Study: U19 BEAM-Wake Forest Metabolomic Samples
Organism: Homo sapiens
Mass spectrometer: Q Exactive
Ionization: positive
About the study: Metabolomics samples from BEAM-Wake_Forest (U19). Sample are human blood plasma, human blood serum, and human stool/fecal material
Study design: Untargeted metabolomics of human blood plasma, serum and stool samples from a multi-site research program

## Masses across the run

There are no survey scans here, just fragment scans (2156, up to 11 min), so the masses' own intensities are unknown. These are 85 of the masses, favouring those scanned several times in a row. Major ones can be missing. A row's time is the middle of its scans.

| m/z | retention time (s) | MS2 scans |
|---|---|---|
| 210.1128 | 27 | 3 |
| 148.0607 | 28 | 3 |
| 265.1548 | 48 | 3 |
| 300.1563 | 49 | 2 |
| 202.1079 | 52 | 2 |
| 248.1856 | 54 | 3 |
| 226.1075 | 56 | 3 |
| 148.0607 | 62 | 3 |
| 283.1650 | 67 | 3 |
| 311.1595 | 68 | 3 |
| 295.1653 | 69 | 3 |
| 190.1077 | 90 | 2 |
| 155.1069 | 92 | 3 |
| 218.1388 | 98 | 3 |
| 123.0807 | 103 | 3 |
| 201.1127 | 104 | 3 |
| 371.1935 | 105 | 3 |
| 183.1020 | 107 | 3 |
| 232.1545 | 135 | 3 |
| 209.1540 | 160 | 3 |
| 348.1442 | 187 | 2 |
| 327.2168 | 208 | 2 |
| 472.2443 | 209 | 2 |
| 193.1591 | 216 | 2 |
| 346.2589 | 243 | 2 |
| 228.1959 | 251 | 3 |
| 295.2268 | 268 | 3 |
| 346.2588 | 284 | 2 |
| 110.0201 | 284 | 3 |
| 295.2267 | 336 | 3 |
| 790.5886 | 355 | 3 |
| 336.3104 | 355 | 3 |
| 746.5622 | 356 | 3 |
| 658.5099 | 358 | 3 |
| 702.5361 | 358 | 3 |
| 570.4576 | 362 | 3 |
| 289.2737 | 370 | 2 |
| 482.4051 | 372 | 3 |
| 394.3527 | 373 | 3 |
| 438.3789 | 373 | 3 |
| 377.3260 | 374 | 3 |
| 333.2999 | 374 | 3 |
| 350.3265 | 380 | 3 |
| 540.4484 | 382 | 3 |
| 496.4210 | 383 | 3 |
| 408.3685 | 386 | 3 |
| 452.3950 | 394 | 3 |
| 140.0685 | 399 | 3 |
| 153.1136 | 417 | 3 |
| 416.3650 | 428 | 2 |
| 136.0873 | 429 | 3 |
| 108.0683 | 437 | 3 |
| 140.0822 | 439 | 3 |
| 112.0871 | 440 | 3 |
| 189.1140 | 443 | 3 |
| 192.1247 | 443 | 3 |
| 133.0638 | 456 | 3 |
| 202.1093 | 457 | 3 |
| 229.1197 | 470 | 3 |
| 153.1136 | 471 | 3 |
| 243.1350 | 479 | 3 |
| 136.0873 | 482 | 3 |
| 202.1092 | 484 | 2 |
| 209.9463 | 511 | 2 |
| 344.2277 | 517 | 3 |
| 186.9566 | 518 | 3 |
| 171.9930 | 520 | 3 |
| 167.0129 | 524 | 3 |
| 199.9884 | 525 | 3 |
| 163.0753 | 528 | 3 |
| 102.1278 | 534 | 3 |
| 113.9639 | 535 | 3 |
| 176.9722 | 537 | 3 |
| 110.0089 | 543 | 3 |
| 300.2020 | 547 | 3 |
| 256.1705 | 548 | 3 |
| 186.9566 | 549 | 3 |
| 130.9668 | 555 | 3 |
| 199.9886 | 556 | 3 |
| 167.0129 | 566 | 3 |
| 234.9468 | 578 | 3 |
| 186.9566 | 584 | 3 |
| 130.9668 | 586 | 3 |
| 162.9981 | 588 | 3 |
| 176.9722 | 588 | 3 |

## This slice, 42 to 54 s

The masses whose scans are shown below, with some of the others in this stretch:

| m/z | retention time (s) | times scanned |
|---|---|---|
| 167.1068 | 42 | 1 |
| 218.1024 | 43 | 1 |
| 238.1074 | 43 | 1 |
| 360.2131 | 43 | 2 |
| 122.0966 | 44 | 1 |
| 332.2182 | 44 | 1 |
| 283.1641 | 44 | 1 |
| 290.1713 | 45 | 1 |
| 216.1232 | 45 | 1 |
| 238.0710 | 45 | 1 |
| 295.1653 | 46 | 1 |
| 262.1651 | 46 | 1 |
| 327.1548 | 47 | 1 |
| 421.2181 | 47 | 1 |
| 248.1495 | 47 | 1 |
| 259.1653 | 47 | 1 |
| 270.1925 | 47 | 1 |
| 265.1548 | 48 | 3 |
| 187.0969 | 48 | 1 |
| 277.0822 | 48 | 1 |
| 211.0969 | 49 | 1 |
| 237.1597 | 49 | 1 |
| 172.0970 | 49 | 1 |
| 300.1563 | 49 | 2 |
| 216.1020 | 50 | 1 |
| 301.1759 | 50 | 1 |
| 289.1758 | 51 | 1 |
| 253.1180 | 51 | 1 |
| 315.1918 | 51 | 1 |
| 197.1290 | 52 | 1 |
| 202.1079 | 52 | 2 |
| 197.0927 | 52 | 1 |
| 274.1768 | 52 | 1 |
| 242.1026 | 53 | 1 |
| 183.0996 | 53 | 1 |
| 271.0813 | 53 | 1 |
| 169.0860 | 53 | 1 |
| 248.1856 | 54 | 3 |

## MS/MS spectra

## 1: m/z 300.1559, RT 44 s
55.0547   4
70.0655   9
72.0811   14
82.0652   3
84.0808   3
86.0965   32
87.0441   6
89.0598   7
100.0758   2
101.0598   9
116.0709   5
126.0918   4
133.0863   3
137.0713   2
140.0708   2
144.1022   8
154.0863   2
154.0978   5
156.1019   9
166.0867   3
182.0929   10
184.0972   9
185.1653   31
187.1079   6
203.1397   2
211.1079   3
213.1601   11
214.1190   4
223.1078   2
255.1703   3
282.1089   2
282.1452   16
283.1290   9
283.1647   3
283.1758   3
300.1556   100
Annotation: Tentative composition C13H22N3O5+. A better scan would help confirm this. Estimated probability 0.75.
Assigned peaks: m/z 55.0547 C4H7+; m/z 70.0655 C4H8N+; m/z 72.0811 C4H10N+; m/z 82.0652 C5H8N+; m/z 84.0808 C5H10N+; m/z 86.0965 C5H12N+; m/z 87.0441 C4H7O2+; m/z 89.0598 C4H9O2+; m/z 100.0758 C5H10NO+; m/z 101.0598 C5H9O2+; m/z 116.0709 C5H10NO2+; m/z 126.0918 C7H12NO+; m/z 133.0863 C6H13O3+; m/z 137.0713 C7H9N2O+; m/z 140.0708 C7H10NO2+; m/z 144.1022 C7H14NO2+; m/z 154.0863 C8H12NO2+; m/z 154.0978 C7H12N3O+; m/z 156.1019 C8H14NO2+; m/z 166.0867 C9H12NO2+; m/z 182.0929 C8H12N3O2+; m/z 184.0972 C9H14NO3+; m/z 185.1653 C10H21N2O+; m/z 187.1079 C8H15N2O3+; m/z 203.1397 C9H19N2O3+ (loss of C4H3NO2); m/z 211.1079 C10H15N2O3+ (loss of C3H7NO2); m/z 213.1601 C11H21N2O2+ (loss of C2HNO3); m/z 214.1190 C9H16N3O3+ (loss of C4H6O2); m/z 223.1078 C11H15N2O3+ (loss of C2H7NO2); m/z 282.1452 C13H20N3O4+ (loss of H2O); m/z 283.1290 C13H19N2O5+ (loss of NH3); m/z 300.1556 C13H22N3O5+ precursor

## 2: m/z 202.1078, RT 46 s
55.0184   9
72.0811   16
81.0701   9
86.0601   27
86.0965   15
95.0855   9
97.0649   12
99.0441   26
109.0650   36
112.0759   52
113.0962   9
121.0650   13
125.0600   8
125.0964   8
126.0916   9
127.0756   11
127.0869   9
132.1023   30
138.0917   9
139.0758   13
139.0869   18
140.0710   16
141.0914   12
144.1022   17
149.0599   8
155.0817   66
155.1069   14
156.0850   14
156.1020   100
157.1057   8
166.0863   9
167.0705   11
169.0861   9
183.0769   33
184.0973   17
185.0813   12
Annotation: Ion formula C9H16NO4+; adduct and structure open. Estimated probability 0.99. Class: Carboxylic acids and derivatives.
Assigned peaks: m/z 55.0184 C3H3O+; m/z 72.0811 C4H10N+; m/z 81.0701 C6H9+; m/z 86.0601 C4H8NO+; m/z 86.0965 C5H12N+; m/z 95.0855 C7H11+; m/z 97.0649 C6H9O+; m/z 99.0441 C5H7O2+; m/z 109.0650 C7H9O+ (loss of C2H7NO3); m/z 112.0759 C6H10NO+ (loss of C3H6O3); m/z 113.0962 C7H13O+ (loss of C2H3NO3); m/z 121.0650 C8H9O+; m/z 125.0600 C7H9O2+ (loss of C2H7NO2); m/z 125.0964 C8H13O+ (loss of CH3NO3); m/z 126.0916 C7H12NO+ (loss of C2H4O3); m/z 127.0756 C7H11O2+ (loss of C2H5NO2); m/z 132.1023 C6H14NO2+ (loss of C3H2O2); m/z 138.0917 C8H12NO+ (loss of CH2O2 + H2O); m/z 139.0758 C8H11O2+ (loss of CH5NO2); m/z 140.0710 C7H10NO2+ (loss of C2H6O2); m/z 141.0914 C8H13O2+ (loss of CH3NO2); m/z 144.1022 C7H14NO2+ (loss of C2H2O2); m/z 149.0599 C9H9O2+ (loss of 2 H2O + NH3); m/z 156.1020 C8H14NO2+ (loss of CH2O2); m/z 166.0863 C9H12NO2+ (loss of 2 H2O); m/z 167.0705 C9H11O3+ (loss of H2O + NH3); m/z 184.0973 C9H14NO3+ (loss of H2O); m/z 185.0813 C9H13O4+ (loss of NH3)

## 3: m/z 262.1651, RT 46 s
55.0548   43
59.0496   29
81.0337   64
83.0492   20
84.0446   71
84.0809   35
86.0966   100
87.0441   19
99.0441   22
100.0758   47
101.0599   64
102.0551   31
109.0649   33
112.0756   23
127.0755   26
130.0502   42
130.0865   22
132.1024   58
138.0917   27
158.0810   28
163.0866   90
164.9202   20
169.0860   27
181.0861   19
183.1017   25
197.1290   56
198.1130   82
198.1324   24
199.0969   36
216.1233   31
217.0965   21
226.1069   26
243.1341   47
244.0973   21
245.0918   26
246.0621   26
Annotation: Ion formula C12H24NO5+; adduct and structure open. A better scan would help confirm this. Estimated probability 0.95.
Assigned peaks: m/z 55.0548 C4H7+; m/z 59.0496 C3H7O+; m/z 81.0337 C5H5O+; m/z 83.0492 C5H7O+; m/z 87.0441 C4H7O2+; m/z 99.0441 C5H7O2+; m/z 101.0599 C5H9O2+; m/z 109.0649 C7H9O+; m/z 127.0755 C7H11O2+; m/z 158.0810 C7H12NO3+; m/z 169.0860 C9H13O3+; m/z 181.0861 C10H13O3+; m/z 183.1017 C10H15O3+; m/z 198.1130 C10H16NO3+; m/z 199.0969 C10H15O4+; m/z 216.1233 C10H18NO4+ (loss of C2H6O)

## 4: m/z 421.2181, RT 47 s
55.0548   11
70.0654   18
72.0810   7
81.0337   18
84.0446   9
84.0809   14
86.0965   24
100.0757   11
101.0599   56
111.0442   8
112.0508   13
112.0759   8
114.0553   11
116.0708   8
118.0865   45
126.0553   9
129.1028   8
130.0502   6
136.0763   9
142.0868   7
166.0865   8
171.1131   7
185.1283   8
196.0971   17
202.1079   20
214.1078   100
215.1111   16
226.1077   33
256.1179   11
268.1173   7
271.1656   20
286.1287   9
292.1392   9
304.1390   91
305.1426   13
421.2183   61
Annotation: Tentative composition C18H33N2O9+. Another ion of the same compound would help confirm this. Estimated probability 0.51.
Assigned peaks: m/z 55.0548 C4H7+; m/z 70.0654 C4H8N+; m/z 72.0810 C4H10N+; m/z 81.0337 C5H5O+; m/z 84.0446 C4H6NO+; m/z 84.0809 C5H10N+; m/z 86.0965 C5H12N+; m/z 100.0757 C5H10NO+; m/z 101.0599 C5H9O2+; m/z 111.0442 C6H7O2+; m/z 112.0759 C6H10NO+; m/z 114.0553 C5H8NO2+; m/z 116.0708 C5H10NO2+; m/z 118.0865 C5H12NO2+; m/z 126.0553 C6H8NO2+; m/z 129.1028 C6H13N2O+; m/z 130.0502 C5H8NO3+; m/z 136.0763 C8H10NO+; m/z 142.0868 C7H12NO2+; m/z 166.0865 C9H12NO2+; m/z 171.1131 C8H15N2O2+; m/z 185.1283 C9H17N2O2+; m/z 196.0971 C10H14NO3+; m/z 202.1079 C9H16NO4+; m/z 214.1078 C10H16NO4+; m/z 226.1077 C11H16NO4+; m/z 256.1179 C12H18NO5+; m/z 271.1656 C13H23N2O4+; m/z 286.1287 C13H20NO6+; m/z 292.1392 C12H22NO7+; m/z 304.1390 C13H22NO7+; m/z 421.2183 C18H33N2O9+ precursor

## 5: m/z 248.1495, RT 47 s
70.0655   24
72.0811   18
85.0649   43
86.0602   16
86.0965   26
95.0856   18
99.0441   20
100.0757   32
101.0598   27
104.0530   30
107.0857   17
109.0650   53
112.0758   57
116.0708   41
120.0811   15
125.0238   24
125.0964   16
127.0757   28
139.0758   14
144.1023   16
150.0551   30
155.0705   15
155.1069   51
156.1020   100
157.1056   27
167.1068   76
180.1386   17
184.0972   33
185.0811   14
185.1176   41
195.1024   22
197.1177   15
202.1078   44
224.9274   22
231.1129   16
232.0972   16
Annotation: Tentative composition C11H22NO5+. Estimated probability 0.78.
Assigned peaks: m/z 70.0655 C4H8N+; m/z 72.0811 C4H10N+; m/z 85.0649 C5H9O+; m/z 86.0602 C4H8NO+; m/z 86.0965 C5H12N+; m/z 95.0856 C7H11+; m/z 99.0441 C5H7O2+; m/z 100.0757 C5H10NO+; m/z 101.0598 C5H9O2+; m/z 107.0857 C8H11+; m/z 109.0650 C7H9O+; m/z 112.0758 C6H10NO+; m/z 116.0708 C5H10NO2+; m/z 120.0811 C8H10N+; m/z 125.0238 C6H5O3+; m/z 125.0964 C8H13O+; m/z 127.0757 C7H11O2+; m/z 139.0758 C8H11O2+; m/z 144.1023 C7H14NO2+; m/z 150.0551 C8H8NO2+; m/z 155.0705 C8H11O3+; m/z 155.1069 C9H15O2+ (loss of C2H7NO3); m/z 156.1020 C8H14NO2+ (loss of C3H8O3); m/z 167.1068 C10H15O2+; m/z 184.0972 C9H14NO3+; m/z 185.0811 C9H13O4+; m/z 185.1176 C10H17O3+ (loss of CH5NO2); m/z 195.1024 C11H15O3+ (loss of 2 H2O + NH3); m/z 202.1078 C9H16NO4+ (loss of C2H6O)

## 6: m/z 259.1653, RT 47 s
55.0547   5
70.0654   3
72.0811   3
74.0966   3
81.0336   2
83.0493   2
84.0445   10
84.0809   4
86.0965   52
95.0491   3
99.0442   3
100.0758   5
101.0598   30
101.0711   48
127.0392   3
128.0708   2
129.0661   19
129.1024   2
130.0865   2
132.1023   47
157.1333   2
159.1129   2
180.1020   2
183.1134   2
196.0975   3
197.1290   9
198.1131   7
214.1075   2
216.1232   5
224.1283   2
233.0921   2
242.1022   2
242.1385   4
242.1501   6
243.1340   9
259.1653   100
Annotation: Ion formula C12H23N2O4+; adduct and structure open. Estimated probability 0.99. Class: Carboxylic acids and derivatives.
Assigned peaks: m/z 55.0547 C4H7+; m/z 70.0654 C4H8N+; m/z 72.0811 C4H10N+; m/z 74.0966 C4H12N+; m/z 81.0336 C5H5O+; m/z 84.0445 C4H6NO+; m/z 84.0809 C5H10N+; m/z 86.0965 C5H12N+; m/z 95.0491 C6H7O+; m/z 99.0442 C5H7O2+; m/z 100.0758 C5H10NO+; m/z 101.0598 C5H9O2+; m/z 101.0711 C4H9N2O+; m/z 127.0392 C6H7O3+; m/z 128.0708 C6H10NO2+; m/z 129.0661 C5H9N2O2+; m/z 129.1024 C6H13N2O+; m/z 130.0865 C6H12NO2+; m/z 132.1023 C6H14NO2+; m/z 159.1129 C7H15N2O2+; m/z 180.1020 C10H14NO2+; m/z 196.0975 C10H14NO3+; m/z 197.1290 C10H17N2O2+ (loss of C2H6O2); m/z 198.1131 C10H16NO3+ (loss of C2H7NO); m/z 214.1075 C10H16NO4+ (loss of C2H7N); m/z 216.1232 C10H18NO4+ (loss of C2H5N); m/z 224.1283 C12H18NO3+ (loss of H2O + NH3); m/z 242.1385 C12H20NO4+ (loss of NH3); m/z 243.1340 C11H19N2O4+ (loss of CH4); m/z 259.1653 C12H23N2O4+ precursor

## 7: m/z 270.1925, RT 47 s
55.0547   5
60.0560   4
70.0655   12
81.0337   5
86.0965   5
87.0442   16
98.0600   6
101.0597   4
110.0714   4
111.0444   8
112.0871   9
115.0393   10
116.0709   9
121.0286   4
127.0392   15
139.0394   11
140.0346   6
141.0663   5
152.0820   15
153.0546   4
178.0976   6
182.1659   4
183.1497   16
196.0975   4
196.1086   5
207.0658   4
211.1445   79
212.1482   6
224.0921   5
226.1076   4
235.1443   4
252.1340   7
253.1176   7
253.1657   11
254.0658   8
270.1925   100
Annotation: Tentative composition C12H24N5O2+. Estimated probability 0.66. Class: Carboxylic acids and derivatives.
Assigned peaks: m/z 55.0547 C4H7+; m/z 70.0655 C4H8N+; m/z 81.0337 C5H5O+; m/z 86.0965 C5H12N+; m/z 87.0442 C4H7O2+; m/z 98.0600 C5H8NO+; m/z 101.0597 C5H9O2+; m/z 110.0714 C5H8N3+; m/z 111.0444 C6H7O2+; m/z 112.0871 C5H10N3+; m/z 116.0709 C5H10NO2+; m/z 121.0286 C7H5O2+; m/z 141.0663 C6H9N2O2+; m/z 152.0820 C7H10N3O+; m/z 178.0976 C9H12N3O+; m/z 182.1659 C10H20N3+ (loss of C2H4N2O2); m/z 183.1497 C10H19N2O+ (loss of C2H5N3O); m/z 196.1086 C9H14N3O2+ (loss of C3H10N2); m/z 211.1445 C11H19N2O2+ (loss of CH5N3); m/z 253.1657 C12H21N4O2+ (loss of NH3); m/z 270.1925 C12H24N5O2+ precursor
Ranked candidates for C12H23N5O2 [M+H]+: cyclo(L-Leu-Arg), CC(C)CC1NC(=O)C(CCCNC(=N)N)NC1=O: 21%; not listed: 79%

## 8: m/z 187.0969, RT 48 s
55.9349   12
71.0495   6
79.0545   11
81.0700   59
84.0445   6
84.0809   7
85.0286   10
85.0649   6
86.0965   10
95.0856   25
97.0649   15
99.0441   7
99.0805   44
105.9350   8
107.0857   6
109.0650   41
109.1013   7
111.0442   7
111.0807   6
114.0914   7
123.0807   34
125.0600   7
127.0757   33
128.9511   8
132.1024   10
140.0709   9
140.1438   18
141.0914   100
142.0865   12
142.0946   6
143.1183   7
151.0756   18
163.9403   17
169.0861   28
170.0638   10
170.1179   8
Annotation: Formula only (level 4): C9H14O4, [M+H]+.
Assigned peaks: m/z 71.0495 C4H7O+; m/z 79.0545 C6H7+; m/z 81.0700 C6H9+; m/z 85.0286 C4H5O2+; m/z 85.0649 C5H9O+; m/z 95.0856 C7H11+ (loss of C2H4O4); m/z 97.0649 C6H9O+ (loss of C3H6O3); m/z 99.0441 C5H7O2+ (loss of C4H8O2); m/z 99.0805 C6H11O+ (loss of C3H4O3); m/z 107.0857 C8H11+ (loss of CH4O4); m/z 109.0650 C7H9O+ (loss of C2H6O3); m/z 109.1013 C8H13+ (loss of CH2O4); m/z 111.0442 C6H7O2+ (loss of C3H8O2); m/z 111.0807 C7H11O+ (loss of C2H4O3); m/z 123.0807 C8H11O+ (loss of CH2O2 + H2O); m/z 125.0600 C7H9O2+ (loss of C2H6O2); m/z 127.0757 C7H11O2+ (loss of C2H4O2); m/z 141.0914 C8H13O2+ (loss of CH2O2); m/z 151.0756 C9H11O2+ (loss of 2 H2O); m/z 169.0861 C9H13O3+ (loss of H2O)

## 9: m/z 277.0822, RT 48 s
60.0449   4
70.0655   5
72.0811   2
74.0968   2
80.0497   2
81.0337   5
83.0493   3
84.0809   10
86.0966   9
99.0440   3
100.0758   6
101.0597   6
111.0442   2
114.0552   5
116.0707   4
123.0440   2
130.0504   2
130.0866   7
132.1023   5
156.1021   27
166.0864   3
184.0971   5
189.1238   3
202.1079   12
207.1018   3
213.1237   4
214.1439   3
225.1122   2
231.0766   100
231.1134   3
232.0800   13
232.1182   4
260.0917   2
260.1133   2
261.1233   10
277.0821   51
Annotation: Tentative composition C13H13N2O5+. A better scan would help confirm this. Estimated probability 0.78.
Assigned peaks: m/z 60.0449 C2H6NO+; m/z 70.0655 C4H8N+; m/z 81.0337 C5H5O+; m/z 101.0597 C5H9O2+; m/z 114.0552 C5H8NO2+; m/z 231.0766 C12H11N2O3+ (loss of CH2O2); m/z 277.0821 C13H13N2O5+ precursor

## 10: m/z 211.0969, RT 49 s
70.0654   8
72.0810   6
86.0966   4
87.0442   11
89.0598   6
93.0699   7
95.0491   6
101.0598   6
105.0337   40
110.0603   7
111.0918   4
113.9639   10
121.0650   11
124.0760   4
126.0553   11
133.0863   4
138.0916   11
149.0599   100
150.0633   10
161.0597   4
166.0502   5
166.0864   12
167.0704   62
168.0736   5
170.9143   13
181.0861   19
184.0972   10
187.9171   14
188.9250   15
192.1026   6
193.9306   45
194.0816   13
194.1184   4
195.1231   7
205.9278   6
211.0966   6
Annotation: Ion C11H15O4+, likely [M+H]+ of C11H14O4; structure open. Estimated probability 0.77.
Assigned peaks: m/z 87.0442 C4H7O2+; m/z 89.0598 C4H9O2+; m/z 93.0699 C7H9+; m/z 95.0491 C6H7O+; m/z 101.0598 C5H9O2+; m/z 105.0337 C7H5O+; m/z 121.0650 C8H9O+ (loss of C3H6O3); m/z 149.0599 C9H9O2+ (loss of C2H6O2); m/z 161.0597 C10H9O2+; m/z 167.0704 C9H11O3+ (loss of C2H4O); m/z 181.0861 C10H13O3+ (loss of CH2O); m/z 211.0966 C11H15O4+ precursor

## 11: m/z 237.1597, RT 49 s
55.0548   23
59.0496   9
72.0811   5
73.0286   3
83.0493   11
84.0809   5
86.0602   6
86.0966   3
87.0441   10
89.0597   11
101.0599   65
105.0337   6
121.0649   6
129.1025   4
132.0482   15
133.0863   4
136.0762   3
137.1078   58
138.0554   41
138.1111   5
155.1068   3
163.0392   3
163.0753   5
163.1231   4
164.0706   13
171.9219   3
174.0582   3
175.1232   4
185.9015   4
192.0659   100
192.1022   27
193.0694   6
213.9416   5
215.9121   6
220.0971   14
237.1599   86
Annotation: Tentative composition C13H21N2O2+. Estimated probability 0.75.
Assigned peaks: m/z 55.0548 C4H7+; m/z 59.0496 C3H7O+; m/z 72.0811 C4H10N+; m/z 83.0493 C5H7O+; m/z 84.0809 C5H10N+; m/z 86.0602 C4H8NO+; m/z 87.0441 C4H7O2+; m/z 101.0599 C5H9O2+; m/z 105.0337 C7H5O+; m/z 121.0649 C8H9O+; m/z 137.1078 C8H13N2+; m/z 138.0554 C7H8NO2+ (loss of C6H13N); m/z 163.0753 C10H11O2+ (loss of C3H10N2); m/z 164.0706 C9H10NO2+ (loss of C4H11N); m/z 175.1232 C11H15N2+ (loss of C2H6O2); m/z 192.1022 C11H14NO2+ (loss of C2H7N); m/z 237.1599 C13H21N2O2+ precursor

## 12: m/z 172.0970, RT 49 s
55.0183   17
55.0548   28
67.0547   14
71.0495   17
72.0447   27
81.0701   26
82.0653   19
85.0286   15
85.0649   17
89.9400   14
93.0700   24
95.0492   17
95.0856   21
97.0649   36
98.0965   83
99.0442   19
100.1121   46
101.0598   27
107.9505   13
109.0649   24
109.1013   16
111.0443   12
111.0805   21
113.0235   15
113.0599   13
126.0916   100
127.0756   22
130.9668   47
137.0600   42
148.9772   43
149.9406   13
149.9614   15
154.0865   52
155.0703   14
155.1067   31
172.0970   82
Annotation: Ion formula C8H14NO3+; adduct and structure open. Estimated probability 0.99.
Assigned peaks: m/z 55.0183 C3H3O+; m/z 55.0548 C4H7+; m/z 67.0547 C5H7+; m/z 71.0495 C4H7O+; m/z 72.0447 C3H6NO+; m/z 81.0701 C6H9+ (loss of C2H5NO3); m/z 82.0653 C5H8N+ (loss of C3H6O3); m/z 85.0286 C4H5O2+ (loss of C4H9NO); m/z 85.0649 C5H9O+ (loss of C3H5NO2); m/z 93.0700 C7H9+ (loss of CH5NO3); m/z 95.0492 C6H7O+ (loss of C2H7NO2); m/z 95.0856 C7H11+ (loss of CH3NO3); m/z 97.0649 C6H9O+ (loss of C2H5NO2); m/z 98.0965 C6H12N+ (loss of C2H2O3); m/z 99.0442 C5H7O2+ (loss of C3H7NO); m/z 100.1121 C6H14N+ (loss of C2O3); m/z 101.0598 C5H9O2+ (loss of C3H5NO); m/z 109.0649 C7H9O+ (loss of CH5NO2); m/z 111.0443 C6H7O2+ (loss of C2H7NO); m/z 111.0805 C7H11O+ (loss of CH3NO2); m/z 113.0235 C5H5O3+ (loss of C3H9N); m/z 113.0599 C6H9O2+ (loss of C2H5NO); m/z 126.0916 C7H12NO+ (loss of CH2O2); m/z 127.0756 C7H11O2+ (loss of CH3NO); m/z 137.0600 C8H9O2+ (loss of H2O + NH3); m/z 154.0865 C8H12NO2+ (loss of H2O); m/z 155.0703 C8H11O3+ (loss of NH3); m/z 172.0970 C8H14NO3+ precursor

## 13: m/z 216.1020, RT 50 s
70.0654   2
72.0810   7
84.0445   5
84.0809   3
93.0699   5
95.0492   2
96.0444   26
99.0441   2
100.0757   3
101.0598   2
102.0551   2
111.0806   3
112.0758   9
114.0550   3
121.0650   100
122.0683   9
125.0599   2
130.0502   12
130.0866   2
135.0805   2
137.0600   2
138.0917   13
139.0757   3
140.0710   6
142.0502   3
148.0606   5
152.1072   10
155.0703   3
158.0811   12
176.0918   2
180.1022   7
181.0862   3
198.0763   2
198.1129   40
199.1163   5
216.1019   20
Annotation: Tentative composition C13H14NO2+. Estimated probability 0.57.
Assigned peaks: m/z 84.0445 C4H6NO+; m/z 93.0699 C7H9+; m/z 96.0444 C5H6NO+; m/z 112.0758 C6H10NO+; m/z 121.0650 C8H9O+ (loss of C5H5NO); m/z 140.0710 C7H10NO2+ (loss of C6H4); m/z 216.1019 C13H14NO2+ precursor

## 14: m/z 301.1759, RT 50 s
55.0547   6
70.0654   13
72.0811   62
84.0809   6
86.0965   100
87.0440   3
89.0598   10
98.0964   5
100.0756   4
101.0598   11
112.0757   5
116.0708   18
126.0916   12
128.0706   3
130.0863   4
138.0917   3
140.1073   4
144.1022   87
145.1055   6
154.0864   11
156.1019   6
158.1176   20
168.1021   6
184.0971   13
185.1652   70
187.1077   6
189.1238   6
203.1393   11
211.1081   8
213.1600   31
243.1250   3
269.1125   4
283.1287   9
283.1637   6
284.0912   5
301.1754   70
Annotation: Ion C14H25N2O5+, likely [M+H]+ of C14H24N2O5; structure open. Estimated probability 0.79. Class: Carboxylic acids and derivatives.
Assigned peaks: m/z 55.0547 C4H7+; m/z 70.0654 C4H8N+; m/z 72.0811 C4H10N+; m/z 84.0809 C5H10N+; m/z 86.0965 C5H12N+; m/z 89.0598 C4H9O2+; m/z 98.0964 C6H12N+; m/z 100.0756 C5H10NO+; m/z 101.0598 C5H9O2+; m/z 112.0757 C6H10NO+; m/z 116.0708 C5H10NO2+; m/z 126.0916 C7H12NO+; m/z 144.1022 C7H14NO2+; m/z 154.0864 C8H12NO2+; m/z 156.1019 C8H14NO2+; m/z 158.1176 C8H16NO2+; m/z 168.1021 C9H14NO2+; m/z 184.0971 C9H14NO3+; m/z 185.1652 C10H21N2O+; m/z 187.1077 C8H15N2O3+; m/z 189.1238 C8H17N2O3+; m/z 203.1393 C9H19N2O3+ (loss of C5H6O2); m/z 211.1081 C10H15N2O3+ (loss of C4H10O2); m/z 213.1600 C11H21N2O2+ (loss of C3H4O3); m/z 301.1754 C14H25N2O5+ precursor

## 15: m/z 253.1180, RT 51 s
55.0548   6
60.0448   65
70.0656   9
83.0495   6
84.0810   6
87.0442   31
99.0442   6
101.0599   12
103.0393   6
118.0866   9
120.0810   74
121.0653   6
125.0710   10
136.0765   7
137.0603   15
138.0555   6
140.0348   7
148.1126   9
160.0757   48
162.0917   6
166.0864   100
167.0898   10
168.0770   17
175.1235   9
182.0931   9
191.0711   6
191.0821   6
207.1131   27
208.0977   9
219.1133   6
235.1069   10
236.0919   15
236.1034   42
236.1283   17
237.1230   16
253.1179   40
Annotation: [M+H]+ of C12H16N2O4; a weak lead is Ser-phe, NC(CO)C(=O)NC(Cc1ccccc1)C(=O)O or something close to it. Estimated probability 0.50. Class: Carboxylic acids and derivatives.
Assigned peaks: m/z 55.0548 C4H7+; m/z 60.0448 C2H6NO+; m/z 70.0656 C4H8N+; m/z 83.0495 C5H7O+; m/z 84.0810 C5H10N+; m/z 87.0442 C4H7O2+; m/z 99.0442 C5H7O2+; m/z 101.0599 C5H9O2+; m/z 103.0393 C4H7O3+; m/z 118.0866 C5H12NO2+; m/z 120.0810 C8H10N+; m/z 121.0653 C8H9O+; m/z 125.0710 C6H9N2O+; m/z 136.0765 C8H10NO+; m/z 137.0603 C8H9O2+; m/z 138.0555 C7H8NO2+; m/z 140.0348 C6H6NO3+; m/z 148.1126 C10H14N+; m/z 160.0757 C10H10NO+ (loss of C2H7NO3); m/z 162.0917 C10H12NO+ (loss of C2H5NO3); m/z 166.0864 C9H12NO2+ (loss of C3H5NO2); m/z 175.1235 C11H15N2+ (loss of CH2O4); m/z 191.0711 C11H11O3+ (loss of CH6N2O); m/z 191.0821 C10H11N2O2+ (loss of C2H6O2); m/z 207.1131 C11H15N2O2+ (loss of CH2O2); m/z 208.0977 C11H14NO3+ (loss of CH3NO); m/z 236.0919 C12H14NO4+ (loss of NH3); m/z 253.1179 C12H17N2O4+ precursor

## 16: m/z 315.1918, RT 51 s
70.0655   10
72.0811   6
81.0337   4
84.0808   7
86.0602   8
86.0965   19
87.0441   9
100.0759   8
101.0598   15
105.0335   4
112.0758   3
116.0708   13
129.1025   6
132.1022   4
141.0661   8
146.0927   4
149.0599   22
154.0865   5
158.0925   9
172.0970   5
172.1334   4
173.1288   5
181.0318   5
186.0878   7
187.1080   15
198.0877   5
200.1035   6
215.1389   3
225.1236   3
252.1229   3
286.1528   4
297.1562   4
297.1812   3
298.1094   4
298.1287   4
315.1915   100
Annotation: Tentative composition C15H27N2O5+. Another ion of the same compound would help confirm this. Estimated probability 0.75.
Assigned peaks: m/z 70.0655 C4H8N+; m/z 72.0811 C4H10N+; m/z 81.0337 C5H5O+; m/z 84.0808 C5H10N+; m/z 86.0602 C4H8NO+; m/z 86.0965 C5H12N+; m/z 87.0441 C4H7O2+; m/z 100.0759 C5H10NO+; m/z 101.0598 C5H9O2+; m/z 105.0335 C7H5O+; m/z 112.0758 C6H10NO+; m/z 116.0708 C5H10NO2+; m/z 129.1025 C6H13N2O+; m/z 132.1022 C6H14NO2+; m/z 141.0661 C6H9N2O2+; m/z 149.0599 C9H9O2+; m/z 154.0865 C8H12NO2+; m/z 172.0970 C8H14NO3+; m/z 172.1334 C9H18NO2+; m/z 173.1288 C8H17N2O2+; m/z 187.1080 C8H15N2O3+; m/z 215.1389 C10H19N2O3+; m/z 225.1236 C11H17N2O3+ (loss of C4H10O2); m/z 252.1229 C13H18NO4+; m/z 286.1528 C13H22N2O5+•; m/z 297.1812 C15H25N2O4+ (loss of H2O); m/z 315.1915 C15H27N2O5+ precursor

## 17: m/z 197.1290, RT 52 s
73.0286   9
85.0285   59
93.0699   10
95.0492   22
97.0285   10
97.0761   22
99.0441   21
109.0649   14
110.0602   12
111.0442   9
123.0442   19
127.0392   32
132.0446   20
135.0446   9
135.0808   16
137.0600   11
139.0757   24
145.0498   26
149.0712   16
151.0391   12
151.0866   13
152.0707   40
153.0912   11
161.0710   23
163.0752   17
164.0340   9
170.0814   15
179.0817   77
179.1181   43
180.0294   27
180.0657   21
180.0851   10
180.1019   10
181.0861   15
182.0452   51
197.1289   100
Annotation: Precursor loses NH3 to 180.1019, H2O to 179.1181, C2H7N to 152.0707, C2H6O to 151.0866. Low-mass fragments fit 153.0912 C9H13O2+, 152.0707 C8H10NO2+, 151.0866 C8H11N2O+, 139.0757 C8H11O2+, 137.0600 C8H9O2+, 135.0808 C9H11O+, 123.0442 C7H7O2+, 111.0442 C6H7O2+, 110.0602 C6H8NO+, 109.0649 C7H9O+, 99.0441 C5H7O2+, 97.0761 C5H9N2+, 97.0285 C5H5O2+, 95.0492 C6H7O+, 93.0699 C7H9+, 85.0285 C4H5O2+, 73.0286 C3H5O2+.

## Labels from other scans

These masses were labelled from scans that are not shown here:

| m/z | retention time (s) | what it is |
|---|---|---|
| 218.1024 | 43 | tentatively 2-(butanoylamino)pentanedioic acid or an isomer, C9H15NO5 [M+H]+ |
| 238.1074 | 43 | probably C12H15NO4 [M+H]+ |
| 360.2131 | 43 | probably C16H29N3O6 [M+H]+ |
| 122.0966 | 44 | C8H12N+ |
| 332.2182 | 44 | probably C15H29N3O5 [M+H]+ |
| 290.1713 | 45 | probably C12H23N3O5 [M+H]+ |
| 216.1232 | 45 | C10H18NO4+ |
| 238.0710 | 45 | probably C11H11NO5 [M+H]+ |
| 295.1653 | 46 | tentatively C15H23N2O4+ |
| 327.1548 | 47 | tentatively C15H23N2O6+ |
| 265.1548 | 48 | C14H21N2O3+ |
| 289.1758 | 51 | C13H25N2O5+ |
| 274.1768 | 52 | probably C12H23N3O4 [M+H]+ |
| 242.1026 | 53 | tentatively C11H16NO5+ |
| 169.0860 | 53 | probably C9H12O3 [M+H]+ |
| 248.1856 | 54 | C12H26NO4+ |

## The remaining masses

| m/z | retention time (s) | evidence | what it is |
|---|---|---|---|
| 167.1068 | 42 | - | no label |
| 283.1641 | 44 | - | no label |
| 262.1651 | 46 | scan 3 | probably C12H24NO5+ |
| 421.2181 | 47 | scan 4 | tentatively C18H33N2O9+ |
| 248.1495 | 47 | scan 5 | tentatively C11H22NO5+ |
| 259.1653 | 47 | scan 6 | C12H23N2O4+ |
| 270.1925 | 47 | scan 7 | tentatively C12H24N5O2+ |
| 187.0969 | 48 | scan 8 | probably C9H14O4 [M+H]+ |
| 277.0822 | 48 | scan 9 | tentatively C13H13N2O5+ |
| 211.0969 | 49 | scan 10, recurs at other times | probably C11H14O4 [M+H]+ (perhaps background, or a peak's tail) |
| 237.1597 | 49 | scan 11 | tentatively C13H21N2O2+ |
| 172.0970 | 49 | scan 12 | C8H14NO3+ |
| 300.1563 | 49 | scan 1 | tentatively C13H22N3O5+ |
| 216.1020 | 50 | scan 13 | tentatively C13H14NO2+ |
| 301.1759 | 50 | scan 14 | probably C14H24N2O5 [M+H]+ |
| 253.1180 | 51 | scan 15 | tentatively Ser-phe or an isomer, C12H16N2O4 [M+H]+ |
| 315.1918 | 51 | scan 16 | tentatively C15H27N2O5+ |
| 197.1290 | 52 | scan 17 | no label |
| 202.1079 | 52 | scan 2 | C9H16NO4+ |
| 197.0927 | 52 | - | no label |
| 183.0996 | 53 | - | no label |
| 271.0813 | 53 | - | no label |